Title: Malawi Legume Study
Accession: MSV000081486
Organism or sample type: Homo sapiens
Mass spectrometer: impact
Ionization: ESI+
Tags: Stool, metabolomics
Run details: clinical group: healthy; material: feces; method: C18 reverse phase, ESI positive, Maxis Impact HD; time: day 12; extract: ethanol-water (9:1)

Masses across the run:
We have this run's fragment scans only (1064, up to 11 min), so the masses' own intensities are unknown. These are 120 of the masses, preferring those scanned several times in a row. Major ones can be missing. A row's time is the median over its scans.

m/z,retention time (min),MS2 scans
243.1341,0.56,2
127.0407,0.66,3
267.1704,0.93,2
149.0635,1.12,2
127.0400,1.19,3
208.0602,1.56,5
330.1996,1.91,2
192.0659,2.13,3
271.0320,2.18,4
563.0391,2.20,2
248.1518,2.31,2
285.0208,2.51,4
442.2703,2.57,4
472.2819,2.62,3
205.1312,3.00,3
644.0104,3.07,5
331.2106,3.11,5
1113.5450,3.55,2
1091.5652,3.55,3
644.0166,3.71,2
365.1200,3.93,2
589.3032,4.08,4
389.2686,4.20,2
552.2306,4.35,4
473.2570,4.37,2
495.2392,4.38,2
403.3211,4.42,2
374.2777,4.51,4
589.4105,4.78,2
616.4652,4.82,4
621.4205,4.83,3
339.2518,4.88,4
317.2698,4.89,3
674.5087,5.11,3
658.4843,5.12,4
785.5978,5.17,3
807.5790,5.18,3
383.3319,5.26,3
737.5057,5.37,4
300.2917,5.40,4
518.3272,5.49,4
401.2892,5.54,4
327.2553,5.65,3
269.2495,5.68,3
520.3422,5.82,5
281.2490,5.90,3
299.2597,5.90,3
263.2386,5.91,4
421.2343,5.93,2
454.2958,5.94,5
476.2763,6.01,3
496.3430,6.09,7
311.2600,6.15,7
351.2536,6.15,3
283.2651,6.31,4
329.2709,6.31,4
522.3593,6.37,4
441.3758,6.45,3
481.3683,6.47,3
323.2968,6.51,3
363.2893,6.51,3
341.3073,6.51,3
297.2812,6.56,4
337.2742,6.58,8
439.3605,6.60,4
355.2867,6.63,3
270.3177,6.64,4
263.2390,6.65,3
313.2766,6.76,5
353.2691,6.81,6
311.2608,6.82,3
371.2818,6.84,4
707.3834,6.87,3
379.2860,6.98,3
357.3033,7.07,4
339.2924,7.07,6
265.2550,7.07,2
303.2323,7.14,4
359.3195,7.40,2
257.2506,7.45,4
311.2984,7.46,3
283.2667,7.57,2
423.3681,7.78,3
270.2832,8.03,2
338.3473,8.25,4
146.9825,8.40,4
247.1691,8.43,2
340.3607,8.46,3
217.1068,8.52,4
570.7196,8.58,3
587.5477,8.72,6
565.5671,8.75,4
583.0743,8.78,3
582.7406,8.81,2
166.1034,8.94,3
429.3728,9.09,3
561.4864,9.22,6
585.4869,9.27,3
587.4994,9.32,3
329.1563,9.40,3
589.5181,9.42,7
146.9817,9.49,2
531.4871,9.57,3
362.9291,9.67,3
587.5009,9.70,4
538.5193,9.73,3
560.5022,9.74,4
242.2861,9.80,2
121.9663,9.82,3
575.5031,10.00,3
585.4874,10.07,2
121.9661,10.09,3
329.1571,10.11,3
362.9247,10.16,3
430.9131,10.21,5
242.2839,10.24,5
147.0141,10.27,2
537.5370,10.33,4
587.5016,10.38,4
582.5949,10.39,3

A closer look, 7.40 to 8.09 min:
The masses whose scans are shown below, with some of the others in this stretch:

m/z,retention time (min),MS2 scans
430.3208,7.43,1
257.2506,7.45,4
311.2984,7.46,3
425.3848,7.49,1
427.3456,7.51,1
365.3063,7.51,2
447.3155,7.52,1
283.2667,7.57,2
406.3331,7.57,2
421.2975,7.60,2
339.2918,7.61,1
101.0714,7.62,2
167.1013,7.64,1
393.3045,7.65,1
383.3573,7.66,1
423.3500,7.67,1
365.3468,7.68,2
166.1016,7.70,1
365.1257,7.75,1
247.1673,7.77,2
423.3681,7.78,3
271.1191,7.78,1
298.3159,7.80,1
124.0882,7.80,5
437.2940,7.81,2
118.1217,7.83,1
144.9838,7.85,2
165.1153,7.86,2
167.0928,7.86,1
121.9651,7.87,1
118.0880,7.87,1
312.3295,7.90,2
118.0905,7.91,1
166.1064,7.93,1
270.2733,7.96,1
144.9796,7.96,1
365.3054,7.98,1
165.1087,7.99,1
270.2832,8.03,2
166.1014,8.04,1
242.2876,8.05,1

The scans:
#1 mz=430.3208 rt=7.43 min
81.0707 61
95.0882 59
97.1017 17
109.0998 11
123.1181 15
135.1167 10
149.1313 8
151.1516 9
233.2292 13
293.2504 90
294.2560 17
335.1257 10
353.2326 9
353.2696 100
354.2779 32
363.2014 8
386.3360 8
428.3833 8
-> Best ion formula, uncertain: C23H44NO6+. Another ion of the same compound would help confirm this.
Assigned peaks: 353.2696 C21H37O4+ (C2H7NO2 lost); 353.2326 C20H33O5+; 293.2504 C19H33O2+; 233.2292 C17H29+; 149.1313 C11H17+; 135.1167 C10H15+; 123.1181 C9H15+; 97.1017 C7H13+; 81.0707 C6H9+

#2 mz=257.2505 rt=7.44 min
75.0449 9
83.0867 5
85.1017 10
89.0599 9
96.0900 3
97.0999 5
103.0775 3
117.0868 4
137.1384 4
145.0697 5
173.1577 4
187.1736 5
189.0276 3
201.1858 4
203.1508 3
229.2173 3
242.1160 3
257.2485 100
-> Best ion formula, uncertain: C16H33O2+.

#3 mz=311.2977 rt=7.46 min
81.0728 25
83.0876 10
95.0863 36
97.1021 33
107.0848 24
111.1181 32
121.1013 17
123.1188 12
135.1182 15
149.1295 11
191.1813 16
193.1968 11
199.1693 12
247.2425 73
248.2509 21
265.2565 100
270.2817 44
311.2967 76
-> Ion C20H39O2+, likely [M+H]+ of C20H38O2; structure open. Likely class: Fatty Acyls.
Assigned peaks: 311.2967 precursor; 265.2565 C18H33O+ (C2H6O lost); 247.2425 C18H31+; 199.1693 C12H23O2+; 193.1968 C14H25+; 135.1182 C10H15+; 123.1188 C9H15+; 121.1013 C9H13+; 111.1181 C8H15+; 107.0848 C8H11+; 97.1021 C7H13+; 95.0863 C7H11+; 83.0876 C6H11+

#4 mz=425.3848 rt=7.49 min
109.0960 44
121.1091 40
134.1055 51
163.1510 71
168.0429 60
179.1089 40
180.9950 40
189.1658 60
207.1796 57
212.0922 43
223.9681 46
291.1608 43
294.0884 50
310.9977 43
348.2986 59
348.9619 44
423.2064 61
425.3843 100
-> Best ion formula, uncertain: C30H49O+. A better scan would help confirm this. Some main peaks are unassigned, so the spectrum may be mixed.

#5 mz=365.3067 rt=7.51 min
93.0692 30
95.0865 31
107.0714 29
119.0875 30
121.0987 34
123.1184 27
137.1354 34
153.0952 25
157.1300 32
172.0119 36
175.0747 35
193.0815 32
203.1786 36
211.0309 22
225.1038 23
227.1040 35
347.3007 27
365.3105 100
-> Best ion formula, uncertain: C23H41O3+.

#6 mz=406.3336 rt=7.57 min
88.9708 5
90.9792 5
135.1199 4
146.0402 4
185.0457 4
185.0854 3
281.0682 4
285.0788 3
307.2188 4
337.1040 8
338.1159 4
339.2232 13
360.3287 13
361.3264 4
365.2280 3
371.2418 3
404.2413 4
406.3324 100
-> Best ion formula, uncertain: C25H44NO3+.

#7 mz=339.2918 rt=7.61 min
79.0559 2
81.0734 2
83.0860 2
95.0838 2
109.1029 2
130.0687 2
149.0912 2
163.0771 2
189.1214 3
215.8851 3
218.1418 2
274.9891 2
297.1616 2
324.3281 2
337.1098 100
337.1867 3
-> Best ion formula, uncertain: C21H39O3+. A better scan would help confirm this. Some main peaks are unassigned, so the spectrum may be mixed.

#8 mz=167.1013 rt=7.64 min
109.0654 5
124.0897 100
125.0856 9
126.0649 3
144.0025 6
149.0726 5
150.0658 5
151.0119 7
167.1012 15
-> Composition C8H12N3O+; not identified further. The selected precursor is its M+1 isotope peak.

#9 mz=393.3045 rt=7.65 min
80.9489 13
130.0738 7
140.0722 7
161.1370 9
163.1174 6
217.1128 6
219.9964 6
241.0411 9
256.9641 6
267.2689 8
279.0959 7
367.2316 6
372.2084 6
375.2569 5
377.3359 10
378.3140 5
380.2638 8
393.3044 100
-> Best ion formula, uncertain: C24H41O4+. A better scan would help confirm this.

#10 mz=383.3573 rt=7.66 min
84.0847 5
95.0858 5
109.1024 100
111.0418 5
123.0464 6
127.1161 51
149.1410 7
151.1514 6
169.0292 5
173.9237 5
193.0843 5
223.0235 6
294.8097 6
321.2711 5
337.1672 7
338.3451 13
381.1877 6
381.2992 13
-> Composition C24H47O3+; not identified further. A better scan would help confirm this.
Assigned peaks: 109.1024 C8H13+; 95.0858 C7H11+

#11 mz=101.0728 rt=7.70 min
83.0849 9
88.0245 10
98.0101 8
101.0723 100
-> Best ion formula, uncertain: C4H9N2O+.

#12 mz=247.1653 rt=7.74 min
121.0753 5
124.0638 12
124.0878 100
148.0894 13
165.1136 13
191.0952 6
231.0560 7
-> Best ion formula, uncertain: C12H19N6+. A better scan would help confirm this.
Assigned peaks: 165.1136 C8H13N4+ (C4H6N2 lost); 148.0894 C8H10N3+ (C4H9N3 lost); 124.0878 C6H10N3+; 121.0753 C7H9N2+

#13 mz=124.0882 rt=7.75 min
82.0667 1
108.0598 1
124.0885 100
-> Ion C6H10N3+, likely [M+H]+ of C6H9N3; structure open. A better scan would help confirm this.
Assigned peaks: 124.0885 precursor; 82.0667 C5H8N+ (CH2N2 lost)
Structure candidates for C6H9N3 [M+H]+, most likely first: 2-amino-4,6-dimethylpyrimidine, Cc1cc(C)nc(N)n1: 0.27; benzene-1,3,5-triamine, Nc1cc(N)cc(N)c1: 0.04; none of these: 0.69

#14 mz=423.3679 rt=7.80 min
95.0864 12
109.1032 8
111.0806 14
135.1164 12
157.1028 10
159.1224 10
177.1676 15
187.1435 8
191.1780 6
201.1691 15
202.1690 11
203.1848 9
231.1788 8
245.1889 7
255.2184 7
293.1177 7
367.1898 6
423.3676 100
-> Best ion formula, uncertain: C30H47O+. A better scan would help confirm this.

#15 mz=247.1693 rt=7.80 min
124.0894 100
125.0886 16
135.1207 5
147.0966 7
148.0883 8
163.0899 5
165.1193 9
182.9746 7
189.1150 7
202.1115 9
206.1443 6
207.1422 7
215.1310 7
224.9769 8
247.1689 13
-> Composition C12H19N6+; not identified further. A better scan would help confirm this.
Assigned peaks: 247.1689 precursor; 202.1115 C10H12N5+ (C2H7N lost); 189.1150 C10H13N4+ (C2H6N2 lost); 148.0883 C8H10N3+ (C4H9N3 lost); 124.0894 C6H10N3+

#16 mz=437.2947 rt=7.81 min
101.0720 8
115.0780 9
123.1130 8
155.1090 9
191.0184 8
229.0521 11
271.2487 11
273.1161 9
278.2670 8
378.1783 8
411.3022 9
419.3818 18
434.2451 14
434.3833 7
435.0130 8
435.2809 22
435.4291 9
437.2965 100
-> Low-mass fragments fit 155.1090 C9H15O2+, 101.0720 C4H9N2O+.

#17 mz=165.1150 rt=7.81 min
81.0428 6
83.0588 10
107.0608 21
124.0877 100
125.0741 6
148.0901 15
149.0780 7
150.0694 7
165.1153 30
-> Best ion formula, uncertain: C8H13N4+. A better scan would help confirm this.
Assigned peaks: 165.1153 precursor; 124.0877 C6H10N3+ (C2H3N lost); 107.0608 C6H7N2+ (C2H6N2 lost)

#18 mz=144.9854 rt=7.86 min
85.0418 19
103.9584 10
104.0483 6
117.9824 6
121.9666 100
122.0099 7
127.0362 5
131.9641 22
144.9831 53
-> Best ion formula, uncertain: C5H2N2NaS+. A better scan would help confirm this. Some main peaks are unassigned, so the spectrum may be mixed.

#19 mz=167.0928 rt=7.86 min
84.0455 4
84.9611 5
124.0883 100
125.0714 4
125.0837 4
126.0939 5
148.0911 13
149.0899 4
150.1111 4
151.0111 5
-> Best ion formula, uncertain: C7H11N4O+. A better scan would help confirm this.
Assigned peaks: 125.0837 C5H9N4+ (C2H2O lost); 124.0883 C6H10N3+ (HNCO lost); 84.0455 C4H6NO+ (C3H5N3 lost)
Structure candidates for C7H10N4O [M+H]+, most likely first: (2,6-dimethylpyrimidin-4-yl)urea, Cc1cc(NC(N)=O)nc(C)n1: 0.18; none of these: 0.82

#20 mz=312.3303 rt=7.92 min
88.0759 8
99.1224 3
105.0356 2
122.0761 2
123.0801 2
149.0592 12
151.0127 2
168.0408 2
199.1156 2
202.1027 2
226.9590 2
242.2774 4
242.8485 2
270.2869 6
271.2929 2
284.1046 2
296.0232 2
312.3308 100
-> Best ion formula, uncertain: C20H42NO+. A better scan would help confirm this.

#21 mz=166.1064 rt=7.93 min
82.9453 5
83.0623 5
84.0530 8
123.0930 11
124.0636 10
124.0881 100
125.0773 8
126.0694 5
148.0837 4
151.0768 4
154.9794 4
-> Low-mass fragments fit 83.0623 C4H7N2+.

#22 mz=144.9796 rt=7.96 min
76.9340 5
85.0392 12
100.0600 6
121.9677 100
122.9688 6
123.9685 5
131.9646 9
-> Reads as inorganic or metal-containing ion. A better scan would help confirm this.

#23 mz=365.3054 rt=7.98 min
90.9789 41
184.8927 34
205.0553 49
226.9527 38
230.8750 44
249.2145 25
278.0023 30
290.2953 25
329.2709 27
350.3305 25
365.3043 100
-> Composition C21H42NaO3+; not identified further. Another ion of the same compound would help confirm this.

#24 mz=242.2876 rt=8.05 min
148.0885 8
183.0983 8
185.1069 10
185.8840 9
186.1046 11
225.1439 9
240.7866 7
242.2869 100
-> Best ion formula, uncertain: C16H36N+. A better scan would help confirm this.

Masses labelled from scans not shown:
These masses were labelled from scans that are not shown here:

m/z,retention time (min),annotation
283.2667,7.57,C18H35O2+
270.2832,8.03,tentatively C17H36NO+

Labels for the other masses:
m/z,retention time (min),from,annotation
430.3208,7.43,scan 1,tentatively C23H44NO6+
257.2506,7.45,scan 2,tentatively C16H33O2+
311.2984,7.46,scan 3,probably C20H38O2 [M+H]+
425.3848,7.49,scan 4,tentatively C30H49O+ (the spectrum may be mixed)
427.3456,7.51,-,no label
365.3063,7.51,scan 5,tentatively C23H41O3+
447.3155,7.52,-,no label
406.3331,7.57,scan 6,tentatively C25H44NO3+
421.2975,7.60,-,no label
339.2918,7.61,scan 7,tentatively C21H39O3+ (the spectrum may be mixed)
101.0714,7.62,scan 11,tentatively C4H9N2O+
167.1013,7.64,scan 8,perhaps an isotope peak of C8H12N3O+
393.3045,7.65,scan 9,tentatively C24H41O4+
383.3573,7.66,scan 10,probably C24H47O3+
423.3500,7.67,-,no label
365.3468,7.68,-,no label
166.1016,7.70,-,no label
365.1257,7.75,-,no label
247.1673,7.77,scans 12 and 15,tentatively C12H19N6+
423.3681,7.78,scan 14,tentatively C30H47O+
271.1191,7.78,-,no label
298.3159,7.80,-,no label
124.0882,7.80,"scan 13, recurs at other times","probably C6H9N3 [M+H]+ (perhaps background, or a peak's tail)"
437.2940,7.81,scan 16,no label
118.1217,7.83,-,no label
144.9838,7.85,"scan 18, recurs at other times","tentatively C5H2N2NaS+ (the spectrum may be mixed) (perhaps background, or a peak's tail)"
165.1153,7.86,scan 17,tentatively C8H13N4+
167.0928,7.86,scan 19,tentatively C7H11N4O+
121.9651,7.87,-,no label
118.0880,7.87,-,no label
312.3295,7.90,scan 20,tentatively C20H42NO+
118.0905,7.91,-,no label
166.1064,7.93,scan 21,no label
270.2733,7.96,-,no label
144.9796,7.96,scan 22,probably an inorganic or metal-containing ion
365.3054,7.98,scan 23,probably C21H42NaO3+
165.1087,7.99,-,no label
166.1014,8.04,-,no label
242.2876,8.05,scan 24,tentatively C16H36N+